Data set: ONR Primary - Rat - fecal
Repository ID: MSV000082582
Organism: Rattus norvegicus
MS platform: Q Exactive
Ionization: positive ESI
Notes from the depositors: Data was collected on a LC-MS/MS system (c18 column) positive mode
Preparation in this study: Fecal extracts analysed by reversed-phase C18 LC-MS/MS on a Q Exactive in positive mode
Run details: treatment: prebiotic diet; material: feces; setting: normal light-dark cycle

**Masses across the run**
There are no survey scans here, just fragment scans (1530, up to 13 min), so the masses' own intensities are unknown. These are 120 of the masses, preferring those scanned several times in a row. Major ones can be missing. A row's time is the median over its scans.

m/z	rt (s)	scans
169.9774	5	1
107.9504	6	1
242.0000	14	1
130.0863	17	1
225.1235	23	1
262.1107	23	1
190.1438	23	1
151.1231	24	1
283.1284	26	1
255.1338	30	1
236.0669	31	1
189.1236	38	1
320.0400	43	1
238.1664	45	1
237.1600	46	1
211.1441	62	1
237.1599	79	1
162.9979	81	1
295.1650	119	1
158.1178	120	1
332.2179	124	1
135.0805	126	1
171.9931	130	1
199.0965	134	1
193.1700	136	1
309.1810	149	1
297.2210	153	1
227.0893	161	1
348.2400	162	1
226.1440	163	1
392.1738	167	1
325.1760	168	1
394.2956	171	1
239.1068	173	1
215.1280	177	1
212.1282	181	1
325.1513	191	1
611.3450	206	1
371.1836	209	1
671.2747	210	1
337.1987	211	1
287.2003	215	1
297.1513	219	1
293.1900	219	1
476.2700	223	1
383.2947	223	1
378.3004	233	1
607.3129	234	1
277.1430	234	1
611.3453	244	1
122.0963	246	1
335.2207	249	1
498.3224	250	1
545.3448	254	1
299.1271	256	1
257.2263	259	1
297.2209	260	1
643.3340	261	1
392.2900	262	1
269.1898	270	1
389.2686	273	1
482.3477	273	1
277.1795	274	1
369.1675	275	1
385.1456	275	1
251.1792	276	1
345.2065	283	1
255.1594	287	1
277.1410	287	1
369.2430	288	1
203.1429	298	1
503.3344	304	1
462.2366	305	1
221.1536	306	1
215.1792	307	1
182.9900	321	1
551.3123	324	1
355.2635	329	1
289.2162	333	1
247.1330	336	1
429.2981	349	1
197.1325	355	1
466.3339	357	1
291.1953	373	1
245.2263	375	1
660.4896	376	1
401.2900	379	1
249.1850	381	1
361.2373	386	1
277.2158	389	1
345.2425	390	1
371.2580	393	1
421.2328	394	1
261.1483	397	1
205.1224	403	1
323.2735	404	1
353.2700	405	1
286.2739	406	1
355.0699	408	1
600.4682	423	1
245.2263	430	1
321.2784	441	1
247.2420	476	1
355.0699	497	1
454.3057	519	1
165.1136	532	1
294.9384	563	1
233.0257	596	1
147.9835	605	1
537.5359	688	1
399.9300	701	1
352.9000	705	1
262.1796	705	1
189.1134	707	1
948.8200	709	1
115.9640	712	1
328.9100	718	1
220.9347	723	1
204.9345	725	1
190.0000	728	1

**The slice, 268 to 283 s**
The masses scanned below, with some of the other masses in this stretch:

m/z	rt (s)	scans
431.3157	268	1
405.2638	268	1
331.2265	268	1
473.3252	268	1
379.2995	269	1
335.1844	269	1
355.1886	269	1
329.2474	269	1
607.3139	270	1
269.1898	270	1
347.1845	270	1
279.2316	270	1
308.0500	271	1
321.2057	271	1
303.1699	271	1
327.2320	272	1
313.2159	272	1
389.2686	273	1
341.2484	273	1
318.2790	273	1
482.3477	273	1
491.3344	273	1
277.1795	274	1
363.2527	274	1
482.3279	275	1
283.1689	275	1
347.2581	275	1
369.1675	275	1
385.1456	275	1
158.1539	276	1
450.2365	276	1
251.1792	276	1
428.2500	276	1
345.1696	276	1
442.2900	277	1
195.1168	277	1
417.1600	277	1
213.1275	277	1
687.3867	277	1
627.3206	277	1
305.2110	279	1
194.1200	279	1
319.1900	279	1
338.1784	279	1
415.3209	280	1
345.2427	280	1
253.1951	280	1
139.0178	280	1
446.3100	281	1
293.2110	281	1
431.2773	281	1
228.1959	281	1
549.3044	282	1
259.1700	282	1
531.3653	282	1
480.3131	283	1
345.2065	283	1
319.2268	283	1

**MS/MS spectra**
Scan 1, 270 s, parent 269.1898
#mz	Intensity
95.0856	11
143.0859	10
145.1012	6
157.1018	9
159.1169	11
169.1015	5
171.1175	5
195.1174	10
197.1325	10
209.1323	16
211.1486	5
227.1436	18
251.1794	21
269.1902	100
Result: Composition C19H25O+; not identified further. (p = 1.00).
Peak formulas, by exact mass:
95.0856 C7H11+ (loss of C12H14O)
143.0859 C11H11+ (loss of C8H14O)
145.1012 C11H13+ (loss of C8H12O)
157.1018 C12H13+ (loss of C7H12O)
159.1169 C12H15+ (loss of C7H10O)
169.1015 C13H13+ (loss of C6H12O)
171.1175 C13H15+ (loss of C6H10O)
195.1174 C15H15+ (loss of C4H10O)
197.1325 C15H17+ (loss of C4H8O)
209.1323 C16H17+ (loss of C3H8O)
211.1486 C16H19+ (loss of C3H6O)
227.1436 C16H19O+ (loss of C3H6)
251.1794 C19H23+ (loss of H2O)
269.1902 C19H25O+ precursor

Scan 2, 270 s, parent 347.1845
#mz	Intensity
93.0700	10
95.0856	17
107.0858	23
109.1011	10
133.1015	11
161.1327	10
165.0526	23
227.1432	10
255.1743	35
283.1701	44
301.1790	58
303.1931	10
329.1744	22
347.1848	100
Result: Composition C20H27O5+; not identified further. (p = 0.98).
Peak formulas, by exact mass:
93.0700 C7H9+
95.0856 C7H11+
107.0858 C8H11+
109.1011 C8H13+
133.1015 C10H13+
161.1327 C12H17+ (loss of C8H10O5)
227.1432 C16H19O+ (loss of C4H8O4)
255.1743 C18H23O+ (loss of C2H4O4)
283.1701 C19H23O2+ (loss of CH2O2 + H2O)
301.1790 C19H25O3+ (loss of CH2O2)
329.1744 C20H25O4+ (loss of H2O)
347.1848 C20H27O5+ precursor

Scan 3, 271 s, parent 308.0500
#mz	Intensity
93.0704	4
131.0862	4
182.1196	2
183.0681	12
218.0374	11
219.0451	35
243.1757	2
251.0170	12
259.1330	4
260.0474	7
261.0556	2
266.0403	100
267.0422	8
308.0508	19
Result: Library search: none. Ranked ion formulas (unconfirmed): C15H15ClNO2S+ 0.69. Top candidate: [M+H]+ of C15H14ClNO2S. Assuming C15H15ClNO2S+: fragments: 266.0403 C13H13ClNOS+, 260.0474 C14H11ClNO2+, 218.0374 C12H9ClNO+. Neutral losses: C2H2O to 266.0403.

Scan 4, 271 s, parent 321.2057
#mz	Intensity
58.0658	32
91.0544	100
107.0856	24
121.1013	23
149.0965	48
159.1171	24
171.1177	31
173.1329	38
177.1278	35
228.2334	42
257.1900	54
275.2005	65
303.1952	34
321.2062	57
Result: C19H29O4+; most likely C19H28O4 as [M+H]+. No structure assigned. (p = 0.73).
Peak formulas, by exact mass:
91.0544 C7H7+
107.0856 C8H11+
121.1013 C9H13+
149.0965 C10H13O+ (loss of C9H16O3)
159.1171 C12H15+ (loss of C7H14O4)
171.1177 C13H15+ (loss of C6H14O4)
173.1329 C13H17+ (loss of C6H12O4)
177.1278 C12H17O+ (loss of C7H12O3)
257.1900 C18H25O+ (loss of CH2O2 + H2O)
275.2005 C18H27O2+ (loss of CH2O2)
303.1952 C19H27O3+ (loss of H2O)
321.2062 C19H29O4+ precursor

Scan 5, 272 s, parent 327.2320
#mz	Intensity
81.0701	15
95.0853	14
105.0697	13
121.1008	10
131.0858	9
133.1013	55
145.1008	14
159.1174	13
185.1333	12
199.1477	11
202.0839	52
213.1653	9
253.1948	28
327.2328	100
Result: Composition C22H31O2+; not identified further. (p = 1.00).
Peak formulas, by exact mass:
81.0701 C6H9+
95.0853 C7H11+
105.0697 C8H9+
121.1008 C9H13+
131.0858 C10H11+ (loss of C12H20O2)
133.1013 C10H13+ (loss of C12H18O2)
145.1008 C11H13+ (loss of C11H18O2)
159.1174 C12H15+ (loss of C10H16O2)
185.1333 C14H17+ (loss of C8H14O2)
199.1477 C15H19+ (loss of C7H12O2)
253.1948 C19H25+ (loss of C3H6O2)
327.2328 C22H31O2+ precursor

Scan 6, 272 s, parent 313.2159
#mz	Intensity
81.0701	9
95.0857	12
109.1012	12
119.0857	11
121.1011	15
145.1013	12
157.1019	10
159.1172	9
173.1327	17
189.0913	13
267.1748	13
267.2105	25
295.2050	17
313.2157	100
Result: Composition C21H29O2+; not identified further. (p = 1.00).
Peak formulas, by exact mass:
81.0701 C6H9+
95.0857 C7H11+
109.1012 C8H13+
119.0857 C9H11+ (loss of C12H18O2)
121.1011 C9H13+ (loss of C12H16O2)
145.1013 C11H13+ (loss of C10H16O2)
157.1019 C12H13+ (loss of C9H16O2)
159.1172 C12H15+ (loss of C9H14O2)
173.1327 C13H17+ (loss of C8H12O2)
189.0913 C12H13O2+ (loss of C9H16)
267.1748 C19H23O+ (loss of C2H6O)
267.2105 C20H27+ (loss of CH2O2)
295.2050 C21H27O+ (loss of H2O)
313.2157 C21H29O2+ precursor

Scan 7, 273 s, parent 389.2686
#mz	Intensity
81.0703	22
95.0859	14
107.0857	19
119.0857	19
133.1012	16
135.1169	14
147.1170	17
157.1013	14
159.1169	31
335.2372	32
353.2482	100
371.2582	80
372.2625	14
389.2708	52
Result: C24H37O4+; most likely C24H40O6 as [M+H-2H2O]+. No structure assigned. (p = 0.82).
Peak formulas, by exact mass:
81.0703 C6H9+
95.0859 C7H11+
107.0857 C8H11+
119.0857 C9H11+
133.1012 C10H13+
135.1169 C10H15+
147.1170 C11H15+
157.1013 C12H13+
159.1169 C12H15+
335.2372 C24H31O+ (loss of 3 H2O)
353.2482 C24H33O2+ (loss of 2 H2O)
371.2582 C24H35O3+ (loss of H2O)
389.2708 C24H37O4+ precursor
Possible structures (probability):
3beta,7alpha,12alpha-Trihydroxychol-5-en-24-oic Acid, CC(CCC(=O)O)C1CCC2C3C(O)C=C4CC(O)CCC4(C)C3CC(O)C12C as [M+H-H2O]+ (0.11)
CC(CCC(=O)O)C1CCC2C3C(O)C(O)C4CC(O)CCC4(C)C3CC(O)C12C as [M+H-2H2O]+ (0.05)
CC(CCC(=O)O)C1CCC2C3C(=O)C(O)C4CC(O)CCC4(C)C3CCC12C as [M+H-H2O]+ (0.04)
something else (0.80)

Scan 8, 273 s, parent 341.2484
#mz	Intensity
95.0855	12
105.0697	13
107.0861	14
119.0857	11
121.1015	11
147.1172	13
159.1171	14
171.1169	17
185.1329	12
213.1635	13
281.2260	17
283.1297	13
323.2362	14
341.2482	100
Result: Composition C23H33O2+; not identified further. (p = 1.00).
Peak formulas, by exact mass:
95.0855 C7H11+
105.0697 C8H9+
107.0861 C8H11+
119.0857 C9H11+
121.1015 C9H13+
147.1172 C11H15+ (loss of C12H18O2)
159.1171 C12H15+ (loss of C11H18O2)
171.1169 C13H15+ (loss of C10H18O2)
185.1329 C14H17+ (loss of C9H16O2)
213.1635 C16H21+ (loss of C7H12O2)
281.2260 C21H29+ (loss of C2H4O2)
323.2362 C23H31O+ (loss of H2O)
341.2482 C23H33O2+ precursor

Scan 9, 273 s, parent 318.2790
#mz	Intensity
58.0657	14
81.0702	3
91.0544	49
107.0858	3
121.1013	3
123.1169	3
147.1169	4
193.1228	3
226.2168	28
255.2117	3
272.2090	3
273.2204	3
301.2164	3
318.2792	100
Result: C21H36NO+; most likely C21H36NO as [M]+. No structure assigned. (p = 0.89).
Peak formulas, by exact mass:
58.0657 C3H8N+
81.0702 C6H9+
91.0544 C7H7+
107.0858 C8H11+
121.1013 C9H13+ (loss of C12H23NO)
123.1169 C9H15+ (loss of C12H21NO)
147.1169 C11H15+ (loss of C10H21NO)
226.2168 C14H28NO+ (loss of C7H8)
255.2117 C19H27+
318.2792 C21H36NO+ precursor
Possible structures for C21H36NO [M]+ (probability):
CC(=O)CCCCCCCCCC[N+](C)(C)Cc1ccccc1 (in silico) (0.23)
something else (0.77)

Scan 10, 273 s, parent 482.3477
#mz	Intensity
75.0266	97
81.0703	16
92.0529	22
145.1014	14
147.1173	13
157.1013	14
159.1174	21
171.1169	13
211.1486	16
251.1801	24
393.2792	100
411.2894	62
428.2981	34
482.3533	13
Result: C27H48NO6+; most likely C27H44O6 as [M+NH4]+. No structure assigned. A better scan would help confirm this. (p = 0.81).
Peak formulas, by exact mass:
81.0703 C6H9+
145.1014 C11H13+
147.1173 C11H15+
157.1013 C12H13+
159.1174 C12H15+
171.1169 C13H15+
211.1486 C16H19+
251.1801 C19H23+
393.2792 C27H37O2+
411.2894 C27H39O3+
482.3533 C27H48NO6+ precursor

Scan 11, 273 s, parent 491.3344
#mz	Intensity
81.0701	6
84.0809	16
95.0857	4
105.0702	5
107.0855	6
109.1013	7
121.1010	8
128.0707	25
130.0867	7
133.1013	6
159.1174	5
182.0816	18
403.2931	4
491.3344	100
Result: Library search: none. No confident formula. Small ions: 159.1174 C12H15+, 133.1013 C10H13+, 130.0867 C6H12NO2+, 128.0707 C6H10NO2+, 121.1010 C9H13+, 109.1013 C8H13+, 107.0855 C8H11+, 105.0702 C8H9+, 95.0857 C7H11+, 84.0809 C5H10N+, 81.0701 C6H9+. Possible markers: 84.0809 (lysine or pipecolate immonium).

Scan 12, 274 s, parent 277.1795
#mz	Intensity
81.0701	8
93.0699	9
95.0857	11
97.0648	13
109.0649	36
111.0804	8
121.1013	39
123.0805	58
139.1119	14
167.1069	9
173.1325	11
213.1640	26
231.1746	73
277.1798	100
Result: C17H25O3+; most likely C17H24O3 as [M+H]+. No structure assigned. (p = 0.98).
Peak formulas, by exact mass:
81.0701 C6H9+ (loss of C11H16O3)
93.0699 C7H9+ (loss of C10H16O3)
95.0857 C7H11+ (loss of C10H14O3)
97.0648 C6H9O+ (loss of C11H16O2)
109.0649 C7H9O+ (loss of C10H16O2)
111.0804 C7H11O+ (loss of C10H14O2)
121.1013 C9H13+ (loss of C8H12O3)
123.0805 C8H11O+ (loss of C9H14O2)
139.1119 C9H15O+ (loss of C8H10O2)
167.1069 C10H15O2+ (loss of C7H10O)
173.1325 C13H17+ (loss of C4H8O3)
213.1640 C16H21+ (loss of CH2O2 + H2O)
231.1746 C16H23O+ (loss of CH2O2)
277.1798 C17H25O3+ precursor
Possible structures for C17H24O3 [M+H]+ (probability):
13-Keto-8(14)-Podocarpen-18-oic acid, CC1(C(=O)O)CCCC2(C)C3CCC(=O)C=C3CCC12 (0.41)
CC1(C(=O)O)CCC2C(CCC3=CC(=O)CCC32C)C1 (0.04)
CC(C)=C1CC(C)(C(=O)O)C23CCCC12CC(=O)CC3 (0.03)
something else (0.52)

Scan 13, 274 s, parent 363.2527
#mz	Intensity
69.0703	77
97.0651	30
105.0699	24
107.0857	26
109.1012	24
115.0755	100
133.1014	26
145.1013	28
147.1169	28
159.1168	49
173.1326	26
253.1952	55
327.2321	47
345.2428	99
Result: Composition C22H35O4+; not identified further. (p = 1.00).
Peak formulas, by exact mass:
69.0703 C5H9+
97.0651 C6H9O+
105.0699 C8H9+
107.0857 C8H11+
109.1012 C8H13+
115.0755 C6H11O2+
133.1014 C10H13+
145.1013 C11H13+
147.1169 C11H15+
159.1168 C12H15+
173.1326 C13H17+ (loss of C9H18O4)
253.1952 C19H25+
327.2321 C22H31O2+ (loss of 2 H2O)
345.2428 C22H33O3+ (loss of H2O)

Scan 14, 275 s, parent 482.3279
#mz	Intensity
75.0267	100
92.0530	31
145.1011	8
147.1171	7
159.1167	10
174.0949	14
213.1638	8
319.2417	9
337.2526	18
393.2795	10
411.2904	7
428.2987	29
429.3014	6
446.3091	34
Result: C27H48NO4S+; most likely C27H47NO4S as [M+H]+. No structure assigned. (p = 0.96). Likely class: Steroids and steroid derivatives.
Peak formulas, by exact mass:
75.0267 C3H7S+
92.0530 C3H10NS+
145.1011 C11H13+
147.1171 C11H15+
159.1167 C12H15+
174.0949 C8H16NOS+
213.1638 C16H21+
319.2417 C24H31+
337.2526 C24H33O+
428.2987 C27H42NOS+ (loss of 3 H2O)
446.3091 C27H44NO2S+ (loss of 2 H2O)
Possible structures for C27H47NO4S [M+H]+ (probability):
CSCCNC(=O)CCC(C)C1CCC2C3C(O)CC4CC(O)CCC4(C)C3CC(O)C12C (0.45)
CSCCNC(=O)CCC(C)C1CCC2C3C(O)C(O)C4CC(O)CCC4(C)C3CCC12C (0.14)
CSCCNC(=O)CCC(C)C1C(O)CC2C3C(O)CC4CC(O)CCC4(C)C3CCC21C (in silico) (0.03)
something else (0.38)

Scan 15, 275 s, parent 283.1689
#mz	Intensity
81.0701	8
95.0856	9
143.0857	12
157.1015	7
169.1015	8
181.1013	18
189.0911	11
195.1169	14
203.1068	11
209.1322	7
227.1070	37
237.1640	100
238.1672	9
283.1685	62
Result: Composition C19H23O2+; not identified further. (p = 0.90).
Peak formulas, by exact mass:
81.0701 C6H9+
95.0856 C7H11+ (loss of C12H12O2)
143.0857 C11H11+ (loss of C8H12O2)
157.1015 C12H13+ (loss of C7H10O2)
169.1015 C13H13+ (loss of C6H10O2)
181.1013 C14H13+ (loss of C5H10O2)
189.0911 C12H13O2+ (loss of C7H10)
195.1169 C15H15+ (loss of C4H8O2)
203.1068 C13H15O2+ (loss of C6H8)
209.1322 C16H17+ (loss of C3H6O2)
227.1070 C15H15O2+ (loss of C4H8)
237.1640 C18H21+ (loss of CH2O2)
283.1685 C19H23O2+ precursor

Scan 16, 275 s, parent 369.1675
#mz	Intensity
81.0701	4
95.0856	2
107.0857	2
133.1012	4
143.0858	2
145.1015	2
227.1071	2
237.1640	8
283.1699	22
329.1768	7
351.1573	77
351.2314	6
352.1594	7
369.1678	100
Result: C20H26NaO5+; most likely C20H26O5 as [M+Na]+. No structure assigned. (p = 0.93).
Peak formulas, by exact mass:
81.0701 C6H9+
133.1012 C10H13+
237.1640 C18H21+ (loss of C2H5NaO5)
283.1699 C19H23O2+ (loss of CH3NaO3)
351.1573 C20H24NaO4+ (loss of H2O)
369.1678 C20H26NaO5+ precursor

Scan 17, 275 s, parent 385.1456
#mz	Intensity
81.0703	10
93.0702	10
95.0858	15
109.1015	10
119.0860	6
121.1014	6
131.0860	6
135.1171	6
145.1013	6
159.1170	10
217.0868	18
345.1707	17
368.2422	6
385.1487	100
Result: Ion formula probably C16H26NaO9+. This ion alone may not settle the call. (p = 0.72).
Peak formulas, by exact mass:
81.0703 C6H9+
93.0702 C7H9+
95.0858 C7H11+
109.1015 C8H13+
119.0860 C9H11+
121.1014 C9H13+
131.0860 C10H11+
135.1171 C10H15+
145.1013 C11H13+
159.1170 C12H15+
217.0868 C13H13O3+
385.1487 C16H26NaO9+ precursor

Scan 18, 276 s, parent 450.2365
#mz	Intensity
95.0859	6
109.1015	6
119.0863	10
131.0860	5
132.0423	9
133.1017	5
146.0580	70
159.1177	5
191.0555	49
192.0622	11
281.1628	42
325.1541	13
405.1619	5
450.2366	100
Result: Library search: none. No confident formula. Small ions: 159.1177 C12H15+, 133.1017 C10H13+, 131.0860 C10H11+, 119.0863 C9H11+, 109.1015 C8H13+, 95.0859 C7H11+.

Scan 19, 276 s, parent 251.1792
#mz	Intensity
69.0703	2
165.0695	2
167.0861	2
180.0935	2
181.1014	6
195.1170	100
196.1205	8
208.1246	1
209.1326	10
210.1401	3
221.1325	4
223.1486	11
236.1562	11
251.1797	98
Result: Composition C19H23+; not identified further. (p = 0.99).
Peak formulas, by exact mass:
181.1014 C14H13+ (loss of C5H10)
195.1170 C15H15+ (loss of C4H8)
209.1326 C16H17+ (loss of C3H6)
221.1325 C17H17+ (loss of C2H6)
223.1486 C17H19+ (loss of C2H4)
236.1562 C18H20+•
251.1797 C19H23+ precursor

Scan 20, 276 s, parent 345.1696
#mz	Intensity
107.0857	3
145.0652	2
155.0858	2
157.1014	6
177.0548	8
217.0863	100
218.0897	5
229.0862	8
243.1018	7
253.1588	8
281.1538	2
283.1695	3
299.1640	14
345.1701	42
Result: Composition C20H25O5+; not identified further. (p = 1.00).
Peak formulas, by exact mass:
157.1014 C12H13+ (loss of C8H12O5)
177.0548 C10H9O3+ (loss of C10H16O2)
217.0863 C13H13O3+ (loss of C7H12O2)
229.0862 C14H13O3+ (loss of C6H12O2)
243.1018 C15H15O3+ (loss of C5H10O2)
253.1588 C18H21O+ (loss of C2H4O4)
299.1640 C19H23O3+ (loss of CH2O2)
345.1701 C20H25O5+ precursor

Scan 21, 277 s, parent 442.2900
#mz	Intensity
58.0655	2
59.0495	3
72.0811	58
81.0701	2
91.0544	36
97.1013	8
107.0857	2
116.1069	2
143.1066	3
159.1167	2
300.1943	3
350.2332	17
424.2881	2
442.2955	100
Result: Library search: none. Ranked ion formulas (unconfirmed): C22H40N3O6+ 0.09. Small ions: 97.1013 C7H13+, 91.0544 C7H7+, 72.0811 C4H10N+, 59.0495 C3H7O+. Possible markers: 91.0544 (benzyl or tropylium).

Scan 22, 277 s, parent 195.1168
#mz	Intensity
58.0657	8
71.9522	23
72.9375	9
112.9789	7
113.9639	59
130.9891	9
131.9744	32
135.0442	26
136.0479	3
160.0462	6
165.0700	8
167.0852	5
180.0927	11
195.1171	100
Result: Composition C15H15+; not identified further. This ion alone may not settle the call.

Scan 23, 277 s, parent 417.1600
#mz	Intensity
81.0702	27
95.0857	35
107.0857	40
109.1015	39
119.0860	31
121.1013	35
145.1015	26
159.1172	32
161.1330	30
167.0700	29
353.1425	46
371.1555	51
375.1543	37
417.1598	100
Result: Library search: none. Ranked ion formulas (unconfirmed): C16H25N4O9+ 0.13. Neutral losses: CH2O2 to 371.1555. Small ions: 161.1330 C12H17+, 159.1172 C12H15+, 145.1015 C11H13+, 121.1013 C9H13+, 119.0860 C9H11+, 109.1015 C8H13+, 107.0857 C8H11+, 95.0857 C7H11+, 81.0702 C6H9+.

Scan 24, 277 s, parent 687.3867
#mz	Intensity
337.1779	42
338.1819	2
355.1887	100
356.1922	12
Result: Composition C40H56NaO8+; not identified further. (p = 0.96).
Peak formulas, by exact mass:
337.1779 C20H26NaO3+
355.1887 C20H28NaO4+

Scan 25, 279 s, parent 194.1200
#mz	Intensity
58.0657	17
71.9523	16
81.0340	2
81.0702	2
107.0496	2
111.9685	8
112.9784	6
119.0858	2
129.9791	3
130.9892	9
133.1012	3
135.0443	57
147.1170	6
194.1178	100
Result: C11H16NO2+; most likely C11H15NO2 as [M+H]+. No structure assigned. (p = 0.84).
Peak formulas, by exact mass:
58.0657 C3H8N+ (loss of C8H8O2)
133.1012 C10H13+ (loss of CH3NO2)
135.0443 C8H7O2+ (loss of C3H9N)
194.1178 C11H16NO2+ precursor

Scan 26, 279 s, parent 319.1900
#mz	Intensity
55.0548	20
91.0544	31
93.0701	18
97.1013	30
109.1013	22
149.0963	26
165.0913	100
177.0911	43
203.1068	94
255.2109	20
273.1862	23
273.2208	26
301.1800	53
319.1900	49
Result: Composition C19H27O4+; not identified further. (p = 1.00).
Peak formulas, by exact mass:
55.0548 C4H7+
91.0544 C7H7+
93.0701 C7H9+
97.1013 C7H13+
109.1013 C8H13+
149.0963 C10H13O+ (loss of C9H14O3)
165.0913 C10H13O2+ (loss of C9H14O2)
177.0911 C11H13O2+ (loss of C8H14O2)
203.1068 C13H15O2+ (loss of C6H12O2)
273.1862 C18H25O2+ (loss of CH2O2)
301.1800 C19H25O3+ (loss of H2O)
319.1900 C19H27O4+ precursor

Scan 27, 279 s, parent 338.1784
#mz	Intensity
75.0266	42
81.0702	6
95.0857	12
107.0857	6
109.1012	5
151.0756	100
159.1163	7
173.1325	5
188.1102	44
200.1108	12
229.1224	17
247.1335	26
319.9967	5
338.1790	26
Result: C18H28NO3S+; most likely C18H27NO3S as [M+H]+. No structure assigned. (p = 0.85).
Peak formulas, by exact mass:
75.0266 C3H7S+
81.0702 C6H9+
95.0857 C7H11+
107.0857 C8H11+
109.1012 C8H13+
151.0756 C9H11O2+ (loss of C9H17NOS)
159.1163 C12H15+ (loss of C6H13NO3S)
173.1325 C13H17+ (loss of C5H11NO3S)
188.1102 C9H18NOS+ (loss of C9H10O2)
200.1108 C10H18NOS+ (loss of C8H10O2)
229.1224 C15H17O2+
247.1335 C15H19O3+ (loss of C3H9NS)
338.1790 C18H28NO3S+ precursor
Possible structures for C18H27NO3S [M+H]+ (probability):
CSCCNC(=O)CCC1(C)CCc2cc(O)c(C)c(C)c2O1 (in silico) (0.16)
something else (0.84)

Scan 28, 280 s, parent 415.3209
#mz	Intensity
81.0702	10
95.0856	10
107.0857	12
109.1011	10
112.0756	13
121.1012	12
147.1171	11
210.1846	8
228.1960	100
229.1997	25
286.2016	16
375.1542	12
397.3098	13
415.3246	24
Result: Ion formula probably C27H43O3+. Much of the strong signal is not assigned to this ion.

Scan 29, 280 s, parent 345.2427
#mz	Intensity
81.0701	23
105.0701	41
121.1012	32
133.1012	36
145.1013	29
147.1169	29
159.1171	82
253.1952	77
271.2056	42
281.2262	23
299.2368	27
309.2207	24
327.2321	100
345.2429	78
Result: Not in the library, but it fragments like pregnenolone (CC(=O)C1CCC2C3CC=C4CC(O)CCC4(C)C3CCC12C) offset by +27.9949 = +CO. That gives C22H32O3 ([M+H]+). The formula is firmer than the structure.
Peak formulas, by exact mass:
81.0701 C6H9+
105.0701 C8H9+
121.1012 C9H13+
133.1012 C10H13+
145.1013 C11H13+
147.1169 C11H15+ (loss of C11H18O3)
159.1171 C12H15+ (loss of C10H18O3)
281.2262 C21H29+ (loss of CH2O2 + H2O)
299.2368 C21H31O+ (loss of CH2O2)
309.2207 C22H29O+ (loss of 2 H2O)
327.2321 C22H31O2+ (loss of H2O)
345.2429 C22H33O3+ precursor

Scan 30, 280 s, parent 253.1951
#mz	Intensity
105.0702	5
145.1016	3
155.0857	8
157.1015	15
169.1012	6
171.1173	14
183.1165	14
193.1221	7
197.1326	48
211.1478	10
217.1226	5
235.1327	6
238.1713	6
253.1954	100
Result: Composition C19H25+; not identified further. (p = 1.00).
Peak formulas, by exact mass:
105.0702 C8H9+ (loss of C11H16)
145.1016 C11H13+ (loss of C8H12)
155.0857 C12H11+ (loss of C7H14)
157.1015 C12H13+ (loss of C7H12)
169.1012 C13H13+ (loss of C6H12)
171.1173 C13H15+ (loss of C6H10)
183.1165 C14H15+ (loss of C5H10)
197.1326 C15H17+ (loss of C4H8)
211.1478 C16H19+ (loss of C3H6)
238.1713 C18H22+•
253.1954 C19H25+ precursor

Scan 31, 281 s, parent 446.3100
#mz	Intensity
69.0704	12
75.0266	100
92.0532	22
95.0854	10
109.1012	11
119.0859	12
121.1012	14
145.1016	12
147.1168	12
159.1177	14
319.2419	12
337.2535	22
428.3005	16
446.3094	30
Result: Ion formula probably C27H44NO2S+. (p = 0.72).
Peak formulas, by exact mass:
69.0704 C5H9+
75.0266 C3H7S+
92.0532 C3H10NS+
95.0854 C7H11+
109.1012 C8H13+
119.0859 C9H11+
121.1012 C9H13+
145.1016 C11H13+
147.1168 C11H15+
159.1177 C12H15+
319.2419 C24H31+
337.2535 C24H33O+
428.3005 C27H42NOS+ (loss of H2O)
446.3094 C27H44NO2S+ precursor
Possible structures (probability):
CSCCNC(=O)CCC(C)C1CCC2C3C(O)C(O)C4CC(O)CCC4(C)C3CCC12C as [M+H-2H2O]+ (0.17)
CSCCNC(=O)CCC(C)C1CCC2C3C(O)CC4CC(=O)CCC4(C)C3CCC12C as [M+H-H2O]+ (in silico) (0.06)
something else (0.77)

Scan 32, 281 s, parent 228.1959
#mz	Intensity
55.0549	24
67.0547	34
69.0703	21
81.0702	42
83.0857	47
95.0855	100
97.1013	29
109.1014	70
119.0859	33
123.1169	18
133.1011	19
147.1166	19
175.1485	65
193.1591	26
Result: Composition C13H26NO2+; not identified further. (p = 1.00).
Peak formulas, by exact mass:
55.0549 C4H7+ (loss of C9H19NO2)
67.0547 C5H7+ (loss of C8H19NO2)
69.0703 C5H9+ (loss of C8H17NO2)
81.0702 C6H9+ (loss of C7H17NO2)
83.0857 C6H11+ (loss of C7H15NO2)
95.0855 C7H11+ (loss of C6H15NO2)
97.1013 C7H13+ (loss of C6H13NO2)
109.1014 C8H13+ (loss of C5H13NO2)
119.0859 C9H11+
123.1169 C9H15+ (loss of C4H11NO2)
133.1011 C10H13+
147.1166 C11H15+
175.1485 C13H19+ (loss of 2 H2O + NH3)
193.1591 C13H21O+ (loss of H2O + NH3)

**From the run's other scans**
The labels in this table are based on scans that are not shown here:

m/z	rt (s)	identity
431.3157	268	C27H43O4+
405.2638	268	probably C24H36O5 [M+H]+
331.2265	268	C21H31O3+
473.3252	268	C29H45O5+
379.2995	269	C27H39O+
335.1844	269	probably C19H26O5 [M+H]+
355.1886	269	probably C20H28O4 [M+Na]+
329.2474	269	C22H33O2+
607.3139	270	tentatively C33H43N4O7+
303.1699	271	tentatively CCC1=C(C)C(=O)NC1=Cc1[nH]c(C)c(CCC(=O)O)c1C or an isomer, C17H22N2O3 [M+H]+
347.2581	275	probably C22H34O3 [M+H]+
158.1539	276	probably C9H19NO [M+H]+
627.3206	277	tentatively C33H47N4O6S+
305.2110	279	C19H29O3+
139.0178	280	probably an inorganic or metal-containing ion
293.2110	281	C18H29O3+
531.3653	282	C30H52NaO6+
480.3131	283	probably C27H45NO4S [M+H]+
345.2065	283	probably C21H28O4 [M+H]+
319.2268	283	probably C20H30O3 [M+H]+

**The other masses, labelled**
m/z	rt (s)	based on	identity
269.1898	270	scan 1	C19H25O+
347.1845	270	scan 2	C20H27O5+
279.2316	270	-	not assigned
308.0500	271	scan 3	not assigned
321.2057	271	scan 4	probably C19H28O4 [M+H]+
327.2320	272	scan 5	C22H31O2+
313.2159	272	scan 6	C21H29O2+
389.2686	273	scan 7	probably C24H40O6 [M+H-2H2O]+
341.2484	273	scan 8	C23H33O2+
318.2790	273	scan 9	probably C21H36NO [M]+
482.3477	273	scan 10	probably C27H44O6 [M+NH4]+
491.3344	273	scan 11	not assigned
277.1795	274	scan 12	probably C17H24O3 [M+H]+
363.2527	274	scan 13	C22H35O4+
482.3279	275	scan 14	probably C27H47NO4S [M+H]+
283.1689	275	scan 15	C19H23O2+
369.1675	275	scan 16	probably C20H26O5 [M+Na]+
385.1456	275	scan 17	tentatively C16H26NaO9+
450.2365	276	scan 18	not assigned
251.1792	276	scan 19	C19H23+
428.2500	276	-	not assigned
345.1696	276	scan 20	C20H25O5+
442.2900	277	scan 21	not assigned
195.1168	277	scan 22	probably C15H15+
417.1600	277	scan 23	not assigned
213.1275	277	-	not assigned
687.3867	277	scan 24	C40H56NaO8+
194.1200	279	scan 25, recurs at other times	probably C11H15NO2 [M+H]+ (perhaps background, or a peak's tail)
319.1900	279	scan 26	C19H27O4+
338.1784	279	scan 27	probably C18H27NO3S [M+H]+
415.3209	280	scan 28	tentatively C27H43O3+ (the spectrum may be mixed)
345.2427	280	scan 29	probably C22H32O3 [M+H]+
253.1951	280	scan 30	C19H25+
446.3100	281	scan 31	tentatively C27H44NO2S+
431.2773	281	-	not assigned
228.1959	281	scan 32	C13H26NO2+
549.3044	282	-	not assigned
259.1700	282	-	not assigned